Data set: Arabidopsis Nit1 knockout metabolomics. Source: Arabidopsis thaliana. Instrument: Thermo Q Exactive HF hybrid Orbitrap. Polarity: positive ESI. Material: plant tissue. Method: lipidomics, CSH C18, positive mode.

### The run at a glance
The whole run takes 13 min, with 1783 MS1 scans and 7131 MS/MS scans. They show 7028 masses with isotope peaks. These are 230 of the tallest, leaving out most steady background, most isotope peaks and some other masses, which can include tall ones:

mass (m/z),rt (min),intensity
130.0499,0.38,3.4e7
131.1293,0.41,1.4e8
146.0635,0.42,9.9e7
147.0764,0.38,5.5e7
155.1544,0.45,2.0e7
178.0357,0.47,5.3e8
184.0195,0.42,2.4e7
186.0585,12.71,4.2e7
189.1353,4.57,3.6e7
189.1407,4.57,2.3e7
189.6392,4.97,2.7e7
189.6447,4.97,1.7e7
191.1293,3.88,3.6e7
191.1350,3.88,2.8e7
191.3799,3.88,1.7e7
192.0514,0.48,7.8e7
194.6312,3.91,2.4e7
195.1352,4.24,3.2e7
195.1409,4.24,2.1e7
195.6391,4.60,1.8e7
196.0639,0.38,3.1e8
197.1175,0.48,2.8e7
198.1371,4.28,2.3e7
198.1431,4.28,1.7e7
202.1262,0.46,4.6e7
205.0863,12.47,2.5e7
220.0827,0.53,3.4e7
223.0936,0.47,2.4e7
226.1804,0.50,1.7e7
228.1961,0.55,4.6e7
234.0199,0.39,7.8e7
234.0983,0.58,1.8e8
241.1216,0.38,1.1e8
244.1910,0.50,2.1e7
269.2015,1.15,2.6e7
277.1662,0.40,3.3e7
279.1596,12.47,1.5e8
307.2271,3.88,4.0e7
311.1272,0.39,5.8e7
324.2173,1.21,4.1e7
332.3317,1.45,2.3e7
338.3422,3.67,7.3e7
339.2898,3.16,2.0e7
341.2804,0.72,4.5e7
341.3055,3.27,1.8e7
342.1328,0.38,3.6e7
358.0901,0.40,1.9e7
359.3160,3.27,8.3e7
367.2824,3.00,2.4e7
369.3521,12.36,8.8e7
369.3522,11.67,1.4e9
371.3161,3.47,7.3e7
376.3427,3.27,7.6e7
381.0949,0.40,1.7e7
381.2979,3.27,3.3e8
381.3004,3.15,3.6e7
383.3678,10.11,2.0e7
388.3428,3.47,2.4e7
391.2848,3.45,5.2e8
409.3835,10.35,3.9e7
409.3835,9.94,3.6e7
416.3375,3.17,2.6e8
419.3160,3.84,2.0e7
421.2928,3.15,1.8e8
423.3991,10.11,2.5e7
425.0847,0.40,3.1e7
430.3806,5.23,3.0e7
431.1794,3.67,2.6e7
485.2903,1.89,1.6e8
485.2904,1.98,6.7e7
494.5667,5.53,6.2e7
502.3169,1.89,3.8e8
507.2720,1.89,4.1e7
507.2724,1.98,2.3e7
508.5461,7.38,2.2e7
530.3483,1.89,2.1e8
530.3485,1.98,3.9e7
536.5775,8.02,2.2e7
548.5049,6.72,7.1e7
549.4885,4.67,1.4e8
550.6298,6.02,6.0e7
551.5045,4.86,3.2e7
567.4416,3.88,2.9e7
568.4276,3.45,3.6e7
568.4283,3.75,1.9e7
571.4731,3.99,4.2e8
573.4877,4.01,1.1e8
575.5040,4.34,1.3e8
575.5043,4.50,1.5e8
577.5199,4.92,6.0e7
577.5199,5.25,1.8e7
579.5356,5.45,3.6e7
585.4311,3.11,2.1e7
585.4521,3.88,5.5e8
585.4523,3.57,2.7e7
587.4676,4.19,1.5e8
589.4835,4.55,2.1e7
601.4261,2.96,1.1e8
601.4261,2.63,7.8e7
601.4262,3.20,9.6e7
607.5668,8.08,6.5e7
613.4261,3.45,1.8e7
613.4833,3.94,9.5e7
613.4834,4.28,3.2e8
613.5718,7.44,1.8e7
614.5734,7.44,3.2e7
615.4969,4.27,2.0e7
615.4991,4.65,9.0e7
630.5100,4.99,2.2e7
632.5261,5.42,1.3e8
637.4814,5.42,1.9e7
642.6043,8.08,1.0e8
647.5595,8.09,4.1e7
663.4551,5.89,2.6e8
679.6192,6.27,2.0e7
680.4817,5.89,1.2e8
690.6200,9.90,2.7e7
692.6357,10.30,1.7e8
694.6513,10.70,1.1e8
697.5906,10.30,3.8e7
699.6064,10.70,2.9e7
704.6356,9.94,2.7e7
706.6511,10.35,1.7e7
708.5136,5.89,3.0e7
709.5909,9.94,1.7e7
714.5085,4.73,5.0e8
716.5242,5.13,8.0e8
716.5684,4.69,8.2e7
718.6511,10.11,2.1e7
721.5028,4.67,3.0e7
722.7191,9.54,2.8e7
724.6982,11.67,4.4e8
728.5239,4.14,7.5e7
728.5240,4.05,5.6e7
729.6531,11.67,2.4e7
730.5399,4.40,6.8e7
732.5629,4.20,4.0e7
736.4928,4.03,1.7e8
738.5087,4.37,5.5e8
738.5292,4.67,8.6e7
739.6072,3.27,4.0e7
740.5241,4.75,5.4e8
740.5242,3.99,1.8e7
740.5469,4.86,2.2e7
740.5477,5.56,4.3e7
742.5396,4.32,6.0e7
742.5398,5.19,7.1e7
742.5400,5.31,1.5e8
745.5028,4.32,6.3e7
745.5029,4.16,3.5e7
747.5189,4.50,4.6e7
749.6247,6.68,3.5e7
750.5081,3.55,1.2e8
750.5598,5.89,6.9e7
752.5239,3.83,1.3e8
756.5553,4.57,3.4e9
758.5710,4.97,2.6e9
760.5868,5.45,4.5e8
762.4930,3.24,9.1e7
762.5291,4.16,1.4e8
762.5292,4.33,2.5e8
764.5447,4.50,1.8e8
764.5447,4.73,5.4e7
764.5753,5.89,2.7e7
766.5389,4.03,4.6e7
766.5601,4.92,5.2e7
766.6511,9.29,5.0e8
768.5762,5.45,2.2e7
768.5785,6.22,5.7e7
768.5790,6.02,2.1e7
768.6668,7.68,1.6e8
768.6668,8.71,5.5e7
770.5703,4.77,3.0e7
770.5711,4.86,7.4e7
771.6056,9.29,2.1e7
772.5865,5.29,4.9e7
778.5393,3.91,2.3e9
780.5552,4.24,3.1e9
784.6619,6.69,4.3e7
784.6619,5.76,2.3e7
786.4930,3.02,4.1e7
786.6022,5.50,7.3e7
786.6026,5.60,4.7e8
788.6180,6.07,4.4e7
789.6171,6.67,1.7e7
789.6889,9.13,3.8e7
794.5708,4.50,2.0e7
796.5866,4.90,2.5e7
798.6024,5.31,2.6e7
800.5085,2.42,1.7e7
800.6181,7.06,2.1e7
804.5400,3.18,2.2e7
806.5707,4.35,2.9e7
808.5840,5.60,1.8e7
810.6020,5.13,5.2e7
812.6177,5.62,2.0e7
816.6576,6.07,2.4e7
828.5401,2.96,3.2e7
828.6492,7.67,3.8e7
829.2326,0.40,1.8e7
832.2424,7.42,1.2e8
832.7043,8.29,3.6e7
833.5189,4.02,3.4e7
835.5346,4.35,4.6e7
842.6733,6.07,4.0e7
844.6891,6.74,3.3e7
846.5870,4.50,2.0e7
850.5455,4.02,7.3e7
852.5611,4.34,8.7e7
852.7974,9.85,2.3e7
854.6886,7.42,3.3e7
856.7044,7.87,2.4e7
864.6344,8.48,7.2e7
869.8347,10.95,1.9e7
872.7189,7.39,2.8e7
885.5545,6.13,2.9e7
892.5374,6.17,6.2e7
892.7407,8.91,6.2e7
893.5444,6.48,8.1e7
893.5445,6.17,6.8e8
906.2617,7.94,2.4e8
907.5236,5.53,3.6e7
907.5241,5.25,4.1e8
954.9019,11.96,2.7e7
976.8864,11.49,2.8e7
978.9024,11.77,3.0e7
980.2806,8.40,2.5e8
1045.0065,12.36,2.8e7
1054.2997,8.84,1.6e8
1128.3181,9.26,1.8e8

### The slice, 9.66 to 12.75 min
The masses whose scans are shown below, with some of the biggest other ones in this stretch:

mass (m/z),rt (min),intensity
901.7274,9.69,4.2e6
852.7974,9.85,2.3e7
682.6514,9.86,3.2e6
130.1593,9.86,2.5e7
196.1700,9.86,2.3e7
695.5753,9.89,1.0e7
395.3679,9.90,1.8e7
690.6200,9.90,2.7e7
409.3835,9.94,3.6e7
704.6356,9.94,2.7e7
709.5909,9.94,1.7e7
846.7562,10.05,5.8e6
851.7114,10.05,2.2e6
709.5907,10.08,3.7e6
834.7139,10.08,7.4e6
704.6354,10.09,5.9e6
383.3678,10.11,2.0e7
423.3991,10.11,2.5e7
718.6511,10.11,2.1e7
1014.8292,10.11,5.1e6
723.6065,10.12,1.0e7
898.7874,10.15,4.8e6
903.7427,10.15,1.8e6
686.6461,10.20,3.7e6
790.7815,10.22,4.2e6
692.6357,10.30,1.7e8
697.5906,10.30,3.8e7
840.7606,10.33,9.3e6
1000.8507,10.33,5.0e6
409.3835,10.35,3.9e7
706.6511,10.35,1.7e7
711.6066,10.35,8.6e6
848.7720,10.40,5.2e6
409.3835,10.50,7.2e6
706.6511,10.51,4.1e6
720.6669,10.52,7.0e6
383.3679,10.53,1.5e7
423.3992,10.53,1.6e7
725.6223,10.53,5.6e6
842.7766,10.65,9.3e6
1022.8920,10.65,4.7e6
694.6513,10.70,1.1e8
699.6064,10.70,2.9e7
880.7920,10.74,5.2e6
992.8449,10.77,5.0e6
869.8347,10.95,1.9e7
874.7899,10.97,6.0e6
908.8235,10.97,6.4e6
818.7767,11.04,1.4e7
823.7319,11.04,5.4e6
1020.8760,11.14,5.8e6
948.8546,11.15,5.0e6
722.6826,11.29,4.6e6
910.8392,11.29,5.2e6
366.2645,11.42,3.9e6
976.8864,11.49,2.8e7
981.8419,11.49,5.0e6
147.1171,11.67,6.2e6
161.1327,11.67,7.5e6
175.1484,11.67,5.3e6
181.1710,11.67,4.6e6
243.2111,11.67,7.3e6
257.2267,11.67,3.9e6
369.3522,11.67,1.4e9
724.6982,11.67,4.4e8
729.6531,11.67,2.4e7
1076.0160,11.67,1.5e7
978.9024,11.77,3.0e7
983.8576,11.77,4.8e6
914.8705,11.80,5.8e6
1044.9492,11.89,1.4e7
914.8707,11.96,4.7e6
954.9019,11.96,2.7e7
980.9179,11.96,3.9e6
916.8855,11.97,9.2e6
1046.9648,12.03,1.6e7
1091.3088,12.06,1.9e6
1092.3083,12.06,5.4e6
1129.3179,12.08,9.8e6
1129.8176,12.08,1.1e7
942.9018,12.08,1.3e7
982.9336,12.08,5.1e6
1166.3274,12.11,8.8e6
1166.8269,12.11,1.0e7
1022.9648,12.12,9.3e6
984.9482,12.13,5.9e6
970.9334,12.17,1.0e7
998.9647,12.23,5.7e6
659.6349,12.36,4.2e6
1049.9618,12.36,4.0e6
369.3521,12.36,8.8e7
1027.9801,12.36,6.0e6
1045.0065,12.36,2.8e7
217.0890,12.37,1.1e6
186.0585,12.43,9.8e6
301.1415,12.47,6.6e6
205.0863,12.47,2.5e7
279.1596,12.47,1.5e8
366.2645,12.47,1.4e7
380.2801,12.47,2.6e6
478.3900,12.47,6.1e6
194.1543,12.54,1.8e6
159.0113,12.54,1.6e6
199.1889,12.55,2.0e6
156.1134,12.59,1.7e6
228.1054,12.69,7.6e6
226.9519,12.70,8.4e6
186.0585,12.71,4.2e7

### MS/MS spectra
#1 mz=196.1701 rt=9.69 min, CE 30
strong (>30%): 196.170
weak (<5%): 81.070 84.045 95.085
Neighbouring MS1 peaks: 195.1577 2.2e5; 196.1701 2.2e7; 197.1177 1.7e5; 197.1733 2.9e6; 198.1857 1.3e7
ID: Ion formula C12H22NO+; adduct and structure open.
Fragment ions: 81.070: C6H9+; 84.045: C4H6NO+; 95.085: C7H11+; 196.170: precursor

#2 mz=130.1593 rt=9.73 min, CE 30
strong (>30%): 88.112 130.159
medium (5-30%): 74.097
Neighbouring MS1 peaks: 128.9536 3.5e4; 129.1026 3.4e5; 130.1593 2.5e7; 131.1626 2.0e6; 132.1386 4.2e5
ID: Ion formula C8H20N+; adduct and structure open. Likely class: Organonitrogen compounds.
Fragment ions: 74.097: C4H12N+ loss of C4H8; 88.112: C5H14N+ loss of C3H6; 130.159: precursor

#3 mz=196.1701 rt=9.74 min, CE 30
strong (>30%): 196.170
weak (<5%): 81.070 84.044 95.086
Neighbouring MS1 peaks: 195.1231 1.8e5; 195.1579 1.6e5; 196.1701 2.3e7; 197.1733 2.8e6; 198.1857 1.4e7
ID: Ion formula C12H22NO+; adduct and structure open.
Fragment ions: 81.070: C6H9+; 84.044: C4H6NO+; 95.086: C7H11+; 196.170: precursor

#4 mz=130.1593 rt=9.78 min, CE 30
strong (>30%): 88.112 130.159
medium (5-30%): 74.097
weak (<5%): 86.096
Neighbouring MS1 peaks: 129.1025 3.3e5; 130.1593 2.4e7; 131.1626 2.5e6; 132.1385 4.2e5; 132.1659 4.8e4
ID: Ion formula C8H20N+; adduct and structure open. Likely class: Organonitrogen compounds.
Fragment ions: 74.097: C4H12N+ loss of C4H8; 88.112: C5H14N+ loss of C3H6; 130.159: precursor

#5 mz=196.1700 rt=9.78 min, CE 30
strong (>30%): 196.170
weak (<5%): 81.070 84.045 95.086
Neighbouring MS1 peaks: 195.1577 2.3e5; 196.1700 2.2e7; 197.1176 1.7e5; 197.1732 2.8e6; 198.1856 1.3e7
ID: Ion formula C12H22NO+; adduct and structure open.
Fragment ions: 81.070: C6H9+; 84.045: C4H6NO+; 95.086: C7H11+; 196.170: precursor

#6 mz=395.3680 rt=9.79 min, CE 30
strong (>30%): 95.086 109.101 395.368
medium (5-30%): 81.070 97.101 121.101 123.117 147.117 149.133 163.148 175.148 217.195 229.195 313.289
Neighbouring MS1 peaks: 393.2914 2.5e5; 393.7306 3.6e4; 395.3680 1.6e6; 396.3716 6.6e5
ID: Ion formula C29H47+; adduct and structure open. Possibly formed in the source.
Fragment ions: 81.070: C6H9+; 95.086: C7H11+; 97.101: C7H13+; 109.101: C8H13+; 121.101: C9H13+; 123.117: C9H15+; 147.117: C11H15+; 149.133: C11H17+; 163.148: C12H19+; 175.148: C13H19+; 217.195: C16H25+; 229.195: C17H25+; 313.289: C23H37+ loss of C6H10; 395.368: precursor

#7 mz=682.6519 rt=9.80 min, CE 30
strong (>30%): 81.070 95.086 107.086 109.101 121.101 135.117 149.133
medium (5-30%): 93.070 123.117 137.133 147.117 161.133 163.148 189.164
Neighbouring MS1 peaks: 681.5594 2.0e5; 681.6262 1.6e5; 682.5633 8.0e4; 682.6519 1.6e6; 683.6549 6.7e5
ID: Likely formula C46H80O2 ([M+NH4]+, ion C46H84NO2+).
Fragment ions: 81.070: C6H9+; 93.070: C7H9+; 95.086: C7H11+; 107.086: C8H11+; 109.101: C8H13+; 121.101: C9H13+; 123.117: C9H15+; 135.117: C10H15+; 137.133: C10H17+; 147.117: C11H15+; 149.133: C11H17+; 161.133: C12H17+; 163.148: C12H19+; 189.164: C14H21+

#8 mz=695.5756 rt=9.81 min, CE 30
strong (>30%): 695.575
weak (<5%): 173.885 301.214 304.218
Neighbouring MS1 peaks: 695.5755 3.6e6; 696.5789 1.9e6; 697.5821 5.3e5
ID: A weak lead: CE 20:4, C47H76O2, [M+Na]+. Another ion of the same compound would help confirm this.
Fragment ions: 301.214: C18H30NaO2+; 304.218: C23H28+•; 695.575: precursor

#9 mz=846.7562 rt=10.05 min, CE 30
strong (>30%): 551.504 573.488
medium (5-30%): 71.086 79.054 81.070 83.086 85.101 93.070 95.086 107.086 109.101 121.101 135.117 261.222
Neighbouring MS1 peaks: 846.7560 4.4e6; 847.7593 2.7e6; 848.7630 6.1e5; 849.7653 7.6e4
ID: [M+NH4]+ of TG 50:3, C53H96O6 (rule-based lipid annotation).
Fragment ions: 71.086: C5H11+; 79.054: C6H7+; 81.070: C6H9+; 83.086: C6H11+; 85.101: C6H13+; 93.070: C7H9+; 95.086: C7H11+; 107.086: C8H11+; 109.101: C8H13+; 121.101: C9H13+; 135.117: C10H15+; 261.222: C18H29O+; 551.504: C35H67O4+; 573.488: C37H65O4+

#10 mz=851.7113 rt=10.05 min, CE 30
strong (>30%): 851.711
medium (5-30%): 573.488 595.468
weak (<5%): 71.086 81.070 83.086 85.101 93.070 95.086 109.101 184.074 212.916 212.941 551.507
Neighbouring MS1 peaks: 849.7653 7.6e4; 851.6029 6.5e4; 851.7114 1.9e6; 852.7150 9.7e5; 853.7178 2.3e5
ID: Comes out with scan 9, and together they fit one molecule, C53H96O6, as [M+NH4]+ there and [M+Na]+ here. Going by this scan only: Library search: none. No formula scored well. Small ions: 109.101 C8H13+, 95.086 C7H11+, 93.070 C7H9+, 85.101 C6H13+, 83.086 C6H11+, 81.070 C6H9+, 71.086 C5H11+.

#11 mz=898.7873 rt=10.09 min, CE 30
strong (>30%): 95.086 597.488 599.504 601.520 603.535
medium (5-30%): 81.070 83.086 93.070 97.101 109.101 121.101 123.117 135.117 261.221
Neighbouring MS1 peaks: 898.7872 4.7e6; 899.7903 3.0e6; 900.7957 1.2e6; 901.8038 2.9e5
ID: Lipid: TG 54:5 (C57H100O6, [M+NH4]+).
Fragment ions: 81.070: C6H9+; 83.086: C6H11+; 93.070: C7H9+; 95.086: C7H11+; 97.101: C7H13+; 109.101: C8H13+; 121.101: C9H13+; 123.117: C9H15+; 135.117: C10H15+; 261.221: C18H29O+; 597.488: C39H65O4+; 599.504: C39H67O4+; 601.520: C39H69O4+; 603.535: C39H71O4+

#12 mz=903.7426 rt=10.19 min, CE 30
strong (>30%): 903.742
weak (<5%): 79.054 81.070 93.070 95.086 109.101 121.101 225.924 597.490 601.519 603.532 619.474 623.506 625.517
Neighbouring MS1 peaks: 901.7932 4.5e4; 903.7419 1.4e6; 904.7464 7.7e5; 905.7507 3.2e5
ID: Comes out with scan 11, and together they fit one molecule, C57H100O6, as [M+NH4]+ there and [M+Na]+ here. That would make the ion C57H100NaO6+.
Fragment ions: 79.054: C6H7+; 81.070: C6H9+; 93.070: C7H9+; 95.086: C7H11+; 109.101: C8H13+; 121.101: C9H13+; 597.490: C39H65O4+; 603.532: C37H72NaO4+; 623.506: C41H67O4+; 625.517: C39H70NaO4+; 903.742: precursor

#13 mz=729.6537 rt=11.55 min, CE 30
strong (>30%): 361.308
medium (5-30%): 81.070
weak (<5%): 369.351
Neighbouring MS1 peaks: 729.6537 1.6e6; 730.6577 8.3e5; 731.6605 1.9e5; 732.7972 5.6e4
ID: Likely the lipid CE 22:1 (C49H86O2, [M+Na]+).
Fragment ions: 81.070: C6H9+; 361.308: C22H42NaO2+

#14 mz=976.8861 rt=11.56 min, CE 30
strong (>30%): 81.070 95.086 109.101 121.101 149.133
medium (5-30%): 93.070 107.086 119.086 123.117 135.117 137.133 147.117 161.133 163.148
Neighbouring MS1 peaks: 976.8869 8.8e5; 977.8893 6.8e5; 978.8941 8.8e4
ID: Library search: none. No formula scored well. Small ions: 163.148 C12H19+, 161.133 C12H17+, 149.133 C11H17+, 147.117 C11H15+, 137.133 C10H17+, 135.117 C10H15+, 123.117 C9H15+, 121.101 C9H13+, 119.086 C9H11+, 109.101 C8H13+, 107.086 C8H11+, 95.086 C7H11+, 93.070 C7H9+, 81.070 C6H9+.

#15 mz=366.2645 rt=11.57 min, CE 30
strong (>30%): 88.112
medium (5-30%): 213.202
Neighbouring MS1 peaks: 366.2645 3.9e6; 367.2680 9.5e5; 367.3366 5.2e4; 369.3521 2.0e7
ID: Tentative composition C21H36NO4+. A better scan would help confirm this.
Fragment ions: 88.112: C5H14N+

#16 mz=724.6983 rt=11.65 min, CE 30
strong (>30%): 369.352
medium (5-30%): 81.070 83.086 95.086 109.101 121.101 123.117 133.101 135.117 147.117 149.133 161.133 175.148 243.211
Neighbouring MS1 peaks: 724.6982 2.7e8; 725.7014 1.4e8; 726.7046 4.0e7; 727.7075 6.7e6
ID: Elutes with scan 13, and together they fit one molecule, C49H86O2, as [M+Na]+ there and [M+NH4]+ here. Fragments are those of a cholesteryl ester. Mass fits CE 22:1, C49H86O2, as [M+NH4]+.
Fragment ions: 81.070: C6H9+; 83.086: C6H11+; 95.086: C7H11+; 109.101: C8H13+; 121.101: C9H13+; 123.117: C9H15+; 133.101: C10H13+; 135.117: C10H15+; 147.117: C11H15+; 149.133: C11H17+; 161.133: C12H17+; 175.148: C13H19+; 243.211: C18H27+; 369.352: C27H45+

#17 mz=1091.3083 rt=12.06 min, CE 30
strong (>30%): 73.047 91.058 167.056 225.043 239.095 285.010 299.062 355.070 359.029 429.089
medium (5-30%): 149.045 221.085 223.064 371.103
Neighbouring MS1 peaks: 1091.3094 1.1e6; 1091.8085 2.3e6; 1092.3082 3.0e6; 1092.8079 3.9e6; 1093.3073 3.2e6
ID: Reads as siloxane background ion.

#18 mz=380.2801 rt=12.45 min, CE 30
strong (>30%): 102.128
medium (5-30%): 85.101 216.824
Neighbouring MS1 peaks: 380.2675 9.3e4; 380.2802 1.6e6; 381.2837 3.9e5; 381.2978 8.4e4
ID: Tentative composition C22H38NO4+.
Fragment ions: 85.101: C6H13+; 102.128: C6H16N+

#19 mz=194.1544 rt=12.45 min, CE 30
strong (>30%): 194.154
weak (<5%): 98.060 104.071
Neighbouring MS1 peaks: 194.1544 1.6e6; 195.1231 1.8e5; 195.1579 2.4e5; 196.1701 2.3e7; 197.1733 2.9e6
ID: Tentative composition C12H20NO+.
Fragment ions: 98.060: C5H8NO+ loss of C7H12; 194.154: precursor

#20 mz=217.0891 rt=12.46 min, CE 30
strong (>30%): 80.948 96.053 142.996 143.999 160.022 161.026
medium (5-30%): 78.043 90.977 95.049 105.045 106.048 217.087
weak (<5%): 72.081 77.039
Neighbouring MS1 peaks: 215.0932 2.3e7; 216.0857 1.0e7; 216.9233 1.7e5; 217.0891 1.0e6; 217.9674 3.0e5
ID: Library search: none. No formula scored well. Precursor loses C4H8 to 161.026. Small ions: 95.049 C6H7O+.

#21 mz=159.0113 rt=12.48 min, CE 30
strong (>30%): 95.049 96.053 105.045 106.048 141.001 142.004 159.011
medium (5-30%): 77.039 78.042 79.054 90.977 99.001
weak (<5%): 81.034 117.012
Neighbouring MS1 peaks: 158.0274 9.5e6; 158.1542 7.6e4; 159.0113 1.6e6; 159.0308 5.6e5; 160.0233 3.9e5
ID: Best structure, with high confidence: Benzenesulfonic acid, O=S(=O)(O)c1ccccc1 (C6H6O3S, [M+H]+). Some main peaks are unassigned, so the spectrum may be mixed.

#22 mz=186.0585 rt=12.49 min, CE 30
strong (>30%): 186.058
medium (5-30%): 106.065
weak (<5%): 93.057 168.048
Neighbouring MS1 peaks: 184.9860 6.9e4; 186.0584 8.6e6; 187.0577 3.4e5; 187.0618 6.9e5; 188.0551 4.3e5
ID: Tentative composition C8H12NO2S+. This spectrum alone may not be enough to confirm it.
Fragment ions: 93.057: C6H7N+•; 106.065: C7H8N+ loss of CH4O2S; 168.048: C8H10NOS+ loss of H2O; 186.058: precursor

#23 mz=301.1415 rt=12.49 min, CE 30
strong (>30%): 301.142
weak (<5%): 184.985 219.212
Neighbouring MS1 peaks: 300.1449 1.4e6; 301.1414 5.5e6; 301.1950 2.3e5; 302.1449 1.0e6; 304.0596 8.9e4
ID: Tentative composition C16H22NaO4+. A better scan would help confirm this.

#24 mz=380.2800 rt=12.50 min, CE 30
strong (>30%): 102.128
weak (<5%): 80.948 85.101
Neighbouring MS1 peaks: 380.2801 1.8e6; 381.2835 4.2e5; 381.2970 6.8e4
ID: Tentative composition C22H38NO4+.
Fragment ions: 102.128: C6H16N+

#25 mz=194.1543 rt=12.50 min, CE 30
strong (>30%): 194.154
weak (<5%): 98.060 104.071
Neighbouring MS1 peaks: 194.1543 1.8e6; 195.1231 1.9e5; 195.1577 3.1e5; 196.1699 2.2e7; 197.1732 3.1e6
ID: Tentative composition C12H20NO+.

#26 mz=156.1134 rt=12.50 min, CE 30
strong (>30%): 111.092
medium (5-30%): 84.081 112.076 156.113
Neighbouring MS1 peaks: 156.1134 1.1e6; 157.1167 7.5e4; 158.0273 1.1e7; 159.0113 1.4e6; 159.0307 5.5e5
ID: Likely formula C7H13N3O ([M+H]+, ion C7H14N3O+). Likely class: Carboxylic acids and derivatives.
Fragment ions: 84.081: C5H10N+ loss of C2H4N2O; 111.092: C6H11N2+ loss of CH3NO; 112.076: C6H10NO+ loss of CH4N2; 156.113: precursor

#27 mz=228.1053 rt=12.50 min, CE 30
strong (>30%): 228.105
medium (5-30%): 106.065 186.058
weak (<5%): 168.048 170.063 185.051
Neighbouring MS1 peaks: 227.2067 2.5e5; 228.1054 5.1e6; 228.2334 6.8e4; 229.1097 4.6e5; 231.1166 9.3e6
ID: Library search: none. Formula candidates: C11H18NO2S+, score 0.73. If right, neutral C11H17NO2S, [M+H]+. If C11H18NO2S+: assigned product ions: 186.058 C8H12NO2S+, 170.063 C8H12NOS+, 168.048 C8H10NOS+, 106.065 C7H8N+. Precursor loses C3H6 to 186.058.

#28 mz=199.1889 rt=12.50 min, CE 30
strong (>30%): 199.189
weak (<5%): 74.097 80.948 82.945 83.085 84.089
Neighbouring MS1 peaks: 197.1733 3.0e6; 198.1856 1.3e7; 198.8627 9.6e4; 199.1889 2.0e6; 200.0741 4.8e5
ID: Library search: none. No formula scored well. Small ions: 74.097 C4H12N+.

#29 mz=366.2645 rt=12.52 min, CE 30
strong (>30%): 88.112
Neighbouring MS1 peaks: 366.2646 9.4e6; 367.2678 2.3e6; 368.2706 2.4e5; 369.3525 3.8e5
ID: Ion formula C21H36NO4+; adduct and structure open. A better scan would help confirm this.
Fragment ions: 88.112: C5H14N+

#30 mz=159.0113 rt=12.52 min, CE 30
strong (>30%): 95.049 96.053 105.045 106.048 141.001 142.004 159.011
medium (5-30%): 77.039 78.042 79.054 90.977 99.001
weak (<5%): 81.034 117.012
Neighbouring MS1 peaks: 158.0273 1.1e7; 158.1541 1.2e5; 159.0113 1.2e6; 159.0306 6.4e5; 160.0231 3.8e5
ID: Ion formula C6H7O3S+; adduct and structure open. Some main peaks are unassigned, so the spectrum may be mixed.

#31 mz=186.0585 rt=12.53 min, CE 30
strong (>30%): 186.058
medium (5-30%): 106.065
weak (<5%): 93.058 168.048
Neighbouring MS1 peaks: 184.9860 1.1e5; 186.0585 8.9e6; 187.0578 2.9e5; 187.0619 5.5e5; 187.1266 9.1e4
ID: Tentative composition C8H12NO2S+. This spectrum alone may not be enough to confirm it.
Fragment ions: 93.058: C6H7N+•; 106.065: C7H8N+ loss of CH4O2S; 168.048: C8H10NOS+ loss of H2O; 186.058: precursor

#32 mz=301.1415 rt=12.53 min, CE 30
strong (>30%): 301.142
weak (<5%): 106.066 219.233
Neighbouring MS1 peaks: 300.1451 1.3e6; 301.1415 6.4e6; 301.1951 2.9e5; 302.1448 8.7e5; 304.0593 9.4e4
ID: Tentative composition C16H22NaO4+. A better scan would help confirm this.

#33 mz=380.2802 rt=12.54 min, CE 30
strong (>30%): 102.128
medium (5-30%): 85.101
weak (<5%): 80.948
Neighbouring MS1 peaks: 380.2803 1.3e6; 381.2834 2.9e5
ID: Tentative composition C22H38NO4+.
Fragment ions: 85.101: C6H13+; 102.128: C6H16N+

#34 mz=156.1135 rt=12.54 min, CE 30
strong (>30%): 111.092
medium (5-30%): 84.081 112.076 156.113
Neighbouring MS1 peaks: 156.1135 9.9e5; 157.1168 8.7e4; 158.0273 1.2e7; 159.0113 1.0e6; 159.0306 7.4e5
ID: Likely formula C7H13N3O ([M+H]+, ion C7H14N3O+). Likely class: Carboxylic acids and derivatives.
Fragment ions: 84.081: C5H10N+ loss of C2H4N2O; 111.092: C6H11N2+ loss of CH3NO; 112.076: C6H10NO+ loss of CH4N2; 156.113: precursor

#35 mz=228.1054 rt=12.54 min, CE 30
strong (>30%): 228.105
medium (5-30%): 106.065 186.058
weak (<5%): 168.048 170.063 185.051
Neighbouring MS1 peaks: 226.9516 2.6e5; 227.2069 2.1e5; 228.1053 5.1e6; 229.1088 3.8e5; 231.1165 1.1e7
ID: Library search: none. Formula candidates: C11H18NO2S+, score 0.89. If right, neutral C11H17NO2S, [M+H]+. If C11H18NO2S+: peaks explained: 186.058 C8H12NO2S+, 170.063 C8H12NOS+, 168.048 C8H10NOS+, 106.065 C7H8N+. Precursor loses C3H6 to 186.058.

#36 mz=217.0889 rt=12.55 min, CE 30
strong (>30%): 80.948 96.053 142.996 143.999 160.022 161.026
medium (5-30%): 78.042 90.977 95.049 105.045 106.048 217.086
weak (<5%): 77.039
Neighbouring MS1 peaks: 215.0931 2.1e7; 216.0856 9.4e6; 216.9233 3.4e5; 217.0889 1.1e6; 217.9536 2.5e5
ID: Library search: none. No formula scored well. Precursor loses C4H8 to 161.026. Small ions: 95.049 C6H7O+.

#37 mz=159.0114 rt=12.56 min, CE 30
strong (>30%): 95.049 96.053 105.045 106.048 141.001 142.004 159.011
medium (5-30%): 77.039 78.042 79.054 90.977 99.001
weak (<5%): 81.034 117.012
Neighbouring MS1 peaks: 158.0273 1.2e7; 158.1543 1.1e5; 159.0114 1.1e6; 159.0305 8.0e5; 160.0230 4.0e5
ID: Best structure, with high confidence: Benzenesulfonic acid, O=S(=O)(O)c1ccccc1 (C6H6O3S, [M+H]+).

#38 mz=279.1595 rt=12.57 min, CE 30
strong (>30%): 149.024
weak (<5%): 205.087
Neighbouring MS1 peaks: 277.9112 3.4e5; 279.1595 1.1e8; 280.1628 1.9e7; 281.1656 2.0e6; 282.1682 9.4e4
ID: Tentatively Dibutyl phthalate, CCCCOC(=O)c1ccccc1C(=O)OCCCC or a related isomer (C16H22O4, [M+H]+). Likely class: Benzene and substituted derivatives.
Structure candidates for C16H22O4 [M+H]+, most likely first: 48% Dibutyl phthalate, CCCCOC(=O)c1ccccc1C(=O)OCCCC; 8% Diisobutyl phthalate, CC(C)COC(=O)c1ccccc1C(=O)OCC(C)C; 5% Octyl hydrogen phthalate, CCCCCCCCOC(=O)c1ccccc1C(=O)O; 4% MEHP, CCCCC(CC)COC(=O)c1ccccc1C(=O)O; 35% none of these
Fragment ions: 149.024: C8H5O3+

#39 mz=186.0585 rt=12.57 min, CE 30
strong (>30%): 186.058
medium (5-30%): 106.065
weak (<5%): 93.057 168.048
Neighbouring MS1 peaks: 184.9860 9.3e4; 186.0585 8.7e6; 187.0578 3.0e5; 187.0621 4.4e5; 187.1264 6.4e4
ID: Tentative composition C8H12NO2S+. This spectrum alone may not be enough to confirm it.
Fragment ions: 93.057: C6H7N+•; 106.065: C7H8N+ loss of CH4O2S; 168.048: C8H10NOS+ loss of H2O; 186.058: precursor

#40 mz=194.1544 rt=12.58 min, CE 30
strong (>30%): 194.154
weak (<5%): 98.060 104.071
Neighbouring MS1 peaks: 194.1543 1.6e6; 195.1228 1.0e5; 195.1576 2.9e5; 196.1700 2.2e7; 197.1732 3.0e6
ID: Tentative composition C12H20NO+.
Fragment ions: 98.060: C5H8NO+ loss of C7H12; 194.154: precursor

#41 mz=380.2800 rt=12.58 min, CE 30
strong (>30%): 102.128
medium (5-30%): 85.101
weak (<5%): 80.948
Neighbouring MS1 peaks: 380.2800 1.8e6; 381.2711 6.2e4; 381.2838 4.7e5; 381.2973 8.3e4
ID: Tentative composition C22H38NO4+.
Fragment ions: 85.101: C6H13+; 102.128: C6H16N+

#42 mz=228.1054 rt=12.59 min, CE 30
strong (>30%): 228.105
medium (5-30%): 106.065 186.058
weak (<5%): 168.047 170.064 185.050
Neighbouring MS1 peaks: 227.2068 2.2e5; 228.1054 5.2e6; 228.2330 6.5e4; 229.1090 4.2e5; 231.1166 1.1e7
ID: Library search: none. Formula candidates: C11H18NO2S+, score 0.87. If right, neutral C11H17NO2S, [M+H]+. If C11H18NO2S+: peaks explained: 186.058 C8H12NO2S+, 170.064 C8H12NOS+, 168.047 C8H10NOS+, 106.065 C7H8N+. Precursor loses C3H6 to 186.058.

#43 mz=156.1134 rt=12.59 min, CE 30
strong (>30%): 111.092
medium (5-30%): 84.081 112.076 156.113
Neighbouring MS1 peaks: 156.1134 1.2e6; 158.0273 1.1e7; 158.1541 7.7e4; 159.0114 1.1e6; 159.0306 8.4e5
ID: Likely formula C7H13N3O ([M+H]+, ion C7H14N3O+). Likely class: Carboxylic acids and derivatives.
Fragment ions: 84.081: C5H10N+ loss of C2H4N2O; 111.092: C6H11N2+ loss of CH3NO; 112.076: C6H10NO+ loss of CH4N2; 156.113: precursor

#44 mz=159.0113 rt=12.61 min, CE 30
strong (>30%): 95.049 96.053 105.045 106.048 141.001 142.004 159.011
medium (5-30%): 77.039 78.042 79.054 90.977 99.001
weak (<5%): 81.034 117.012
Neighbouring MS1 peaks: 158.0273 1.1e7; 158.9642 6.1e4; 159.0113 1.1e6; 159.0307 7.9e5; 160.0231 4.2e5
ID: Best structure, with high confidence: Benzenesulfonic acid, O=S(=O)(O)c1ccccc1 (C6H6O3S, [M+H]+). Some main peaks are unassigned, so the spectrum may be mixed.

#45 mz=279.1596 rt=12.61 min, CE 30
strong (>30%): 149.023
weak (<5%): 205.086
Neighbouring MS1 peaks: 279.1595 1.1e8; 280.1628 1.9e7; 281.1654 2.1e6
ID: Tentatively Dibutyl phthalate, CCCCOC(=O)c1ccccc1C(=O)OCCCC or a related isomer (C16H22O4, [M+H]+). Likely class: Benzene and substituted derivatives.
Structure candidates for C16H22O4 [M+H]+, most likely first: 48% Dibutyl phthalate, CCCCOC(=O)c1ccccc1C(=O)OCCCC; 7% Diisobutyl phthalate, CC(C)COC(=O)c1ccccc1C(=O)OCC(C)C; 5% Octyl hydrogen phthalate, CCCCCCCCOC(=O)c1ccccc1C(=O)O; 40% none of these
Fragment ions: 149.023: C8H5O3+

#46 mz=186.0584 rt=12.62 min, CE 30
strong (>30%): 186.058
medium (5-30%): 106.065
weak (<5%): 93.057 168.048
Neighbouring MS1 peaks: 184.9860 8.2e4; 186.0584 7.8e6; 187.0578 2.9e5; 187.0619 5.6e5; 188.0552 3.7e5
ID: Tentative composition C8H12NO2S+. This spectrum alone may not be enough to confirm it.
Fragment ions: 93.057: C6H7N+•; 106.065: C7H8N+ loss of CH4O2S; 168.048: C8H10NOS+ loss of H2O; 186.058: precursor

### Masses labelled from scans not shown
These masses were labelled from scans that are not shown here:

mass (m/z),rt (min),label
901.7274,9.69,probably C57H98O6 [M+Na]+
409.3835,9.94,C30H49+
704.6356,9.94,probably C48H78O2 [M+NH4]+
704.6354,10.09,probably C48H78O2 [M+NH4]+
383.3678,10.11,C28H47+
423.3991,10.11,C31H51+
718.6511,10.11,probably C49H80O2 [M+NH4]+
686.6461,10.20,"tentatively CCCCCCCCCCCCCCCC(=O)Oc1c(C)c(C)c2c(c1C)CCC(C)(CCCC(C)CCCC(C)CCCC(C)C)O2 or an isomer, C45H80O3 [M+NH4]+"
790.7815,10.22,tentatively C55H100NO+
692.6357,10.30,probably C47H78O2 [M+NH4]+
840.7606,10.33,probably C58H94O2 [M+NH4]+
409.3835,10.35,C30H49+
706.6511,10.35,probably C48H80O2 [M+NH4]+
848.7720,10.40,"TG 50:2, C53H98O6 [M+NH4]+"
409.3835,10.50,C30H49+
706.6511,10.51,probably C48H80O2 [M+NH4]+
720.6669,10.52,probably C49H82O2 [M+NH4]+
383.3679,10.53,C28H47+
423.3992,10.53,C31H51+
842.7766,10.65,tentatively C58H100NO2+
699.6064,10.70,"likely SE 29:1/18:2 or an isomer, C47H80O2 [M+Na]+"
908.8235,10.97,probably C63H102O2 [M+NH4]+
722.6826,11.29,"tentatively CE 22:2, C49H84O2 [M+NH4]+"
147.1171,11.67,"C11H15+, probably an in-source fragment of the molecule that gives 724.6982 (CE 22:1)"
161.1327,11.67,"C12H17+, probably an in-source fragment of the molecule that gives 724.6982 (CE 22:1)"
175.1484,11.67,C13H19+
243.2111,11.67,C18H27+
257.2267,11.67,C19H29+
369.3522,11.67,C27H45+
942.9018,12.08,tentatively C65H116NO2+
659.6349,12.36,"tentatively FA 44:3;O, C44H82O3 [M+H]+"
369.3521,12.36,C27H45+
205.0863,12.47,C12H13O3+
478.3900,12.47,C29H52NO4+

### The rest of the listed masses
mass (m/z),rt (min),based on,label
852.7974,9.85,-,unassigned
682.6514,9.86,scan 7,probably C46H80O2 [M+NH4]+
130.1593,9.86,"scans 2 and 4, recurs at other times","C8H20N+ (perhaps background, or a peak's tail)"
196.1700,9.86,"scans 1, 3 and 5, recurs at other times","C12H22NO+ (perhaps background, or a peak's tail)"
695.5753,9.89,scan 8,"tentatively CE 20:4, C47H76O2 [M+Na]+"
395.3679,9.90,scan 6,probably C29H47+
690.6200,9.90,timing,probably [M+NH4]+ of the molecule that gives 695.5753 (tentatively CE 20:4)
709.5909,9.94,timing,probably [M+Na]+ of the molecule that gives 704.6356 (C48H78O2)
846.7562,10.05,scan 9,"TG 50:3, C53H96O6 [M+NH4]+"
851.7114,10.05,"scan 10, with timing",probably [M+Na]+ of the molecule that gives 846.7562 (TG 50:3)
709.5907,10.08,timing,probably [M+Na]+ of the molecule that gives 704.6354 (C48H78O2)
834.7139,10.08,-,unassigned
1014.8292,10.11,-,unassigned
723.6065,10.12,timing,probably [M+Na]+ of the molecule that gives 718.6511 (C49H80O2)
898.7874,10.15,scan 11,"TG 54:5, C57H100O6 [M+NH4]+"
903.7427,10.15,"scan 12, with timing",probably [M+Na]+ of the molecule that gives 898.7874 (TG 54:5)
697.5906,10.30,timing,probably [M+Na]+ of the molecule that gives 692.6357 (C47H78O2)
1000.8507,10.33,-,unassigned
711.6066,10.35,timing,probably [M+Na]+ of the molecule that gives 706.6511 (C48H80O2)
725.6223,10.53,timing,probably [M+Na]+ of the molecule that gives 720.6669 (C49H82O2)
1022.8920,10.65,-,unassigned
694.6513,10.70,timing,probably [M+NH4]+ of the molecule that gives 699.6064 (likely SE 29:1/18:2 or an isomer)
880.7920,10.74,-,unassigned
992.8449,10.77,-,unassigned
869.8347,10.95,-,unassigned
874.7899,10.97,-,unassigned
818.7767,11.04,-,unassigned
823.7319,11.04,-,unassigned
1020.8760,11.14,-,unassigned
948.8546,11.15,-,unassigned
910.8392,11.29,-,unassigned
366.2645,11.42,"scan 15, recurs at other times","tentatively C21H36NO4+ (perhaps background, or a peak's tail)"
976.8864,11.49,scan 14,unassigned
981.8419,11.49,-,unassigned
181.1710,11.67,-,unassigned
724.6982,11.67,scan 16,"CE 22:1, C49H86O2 [M+NH4]+"
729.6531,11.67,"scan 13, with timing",probably [M+Na]+ of the molecule that gives 724.6982 (CE 22:1)
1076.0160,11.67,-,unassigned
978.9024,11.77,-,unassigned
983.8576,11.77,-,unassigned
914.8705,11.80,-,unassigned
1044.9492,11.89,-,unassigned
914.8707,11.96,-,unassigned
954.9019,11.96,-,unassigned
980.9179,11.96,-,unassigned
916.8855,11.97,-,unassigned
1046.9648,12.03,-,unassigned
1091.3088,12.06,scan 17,probably a siloxane background ion
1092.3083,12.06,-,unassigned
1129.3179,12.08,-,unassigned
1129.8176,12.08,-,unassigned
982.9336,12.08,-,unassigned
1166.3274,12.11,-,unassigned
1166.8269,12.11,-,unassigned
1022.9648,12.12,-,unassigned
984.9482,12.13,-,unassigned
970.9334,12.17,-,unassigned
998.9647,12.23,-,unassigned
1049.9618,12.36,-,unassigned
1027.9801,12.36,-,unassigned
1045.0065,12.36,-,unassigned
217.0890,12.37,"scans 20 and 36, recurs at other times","unassigned (perhaps background, or a peak's tail)"
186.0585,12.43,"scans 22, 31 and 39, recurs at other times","tentatively C8H12NO2S+ (perhaps background, or a peak's tail)"
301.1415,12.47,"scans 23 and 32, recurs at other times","tentatively C16H22NaO4+ (perhaps background, or a peak's tail)"
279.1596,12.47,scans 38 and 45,"tentatively Dibutyl phthalate or an isomer, C16H22O4 [M+H]+, usually a lab contaminant"
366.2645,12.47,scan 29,probably C21H36NO4+
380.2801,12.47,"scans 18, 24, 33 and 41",tentatively C22H38NO4+
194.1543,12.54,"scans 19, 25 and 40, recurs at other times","tentatively C12H20NO+ (perhaps background, or a peak's tail)"
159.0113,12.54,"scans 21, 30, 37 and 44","likely Benzenesulfonic acid, C6H6O3S [M+H]+ (the spectrum may be mixed), usually a lab contaminant"
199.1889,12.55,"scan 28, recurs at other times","unassigned (perhaps background, or a peak's tail)"
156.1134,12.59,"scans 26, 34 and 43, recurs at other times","probably C7H13N3O [M+H]+ (perhaps background, or a peak's tail)"
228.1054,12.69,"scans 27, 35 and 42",unassigned
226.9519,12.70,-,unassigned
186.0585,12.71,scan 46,tentatively C8H12NO2S+

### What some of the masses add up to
- At 9.89 min, 2 masses probably come from one molecule, tentatively CE 20:4 (C47H76O2): 695.5753 [M+Na]+ and 690.6200 [M+NH4]+.
- At 9.94 min, 2 masses probably come from one molecule, C48H78O2: 704.6356 [M+NH4]+ and 709.5909 [M+Na]+.
- At 10.05 min, 2 masses probably come from one molecule, TG 50:3 (C53H96O6): 846.7562 [M+NH4]+ and 851.7114 [M+Na]+.
- At 10.09 min, 2 masses probably come from one molecule, C48H78O2: 704.6354 [M+NH4]+ and 709.5907 [M+Na]+.
- At 10.11 min, 2 masses probably come from one molecule, C49H80O2: 718.6511 [M+NH4]+ and 723.6065 [M+Na]+.
- At 10.15 min, 2 masses probably come from one molecule, TG 54:5 (C57H100O6): 898.7874 [M+NH4]+ and 903.7427 [M+Na]+.
- At 10.30 min, 2 masses probably come from one molecule, C47H78O2: 692.6357 [M+NH4]+ and 697.5906 [M+Na]+.
- At 10.35 min, 2 masses probably come from one molecule, C48H80O2: 706.6511 [M+NH4]+ and 711.6066 [M+Na]+.
- At 10.52 min, 2 masses probably come from one molecule, C49H82O2: 720.6669 [M+NH4]+ and 725.6223 [M+Na]+.
- At 10.70 min, 2 masses probably come from one molecule, likely SE 29:1/18:2 or an isomer (C47H80O2): 699.6064 [M+Na]+ and 694.6513 [M+NH4]+.
- At 11.67 min, 4 masses probably come from one molecule, CE 22:1 (C49H86O2): 724.6982 [M+NH4]+, 729.6531 [M+Na]+, 147.1171 fragment and 161.1327 fragment.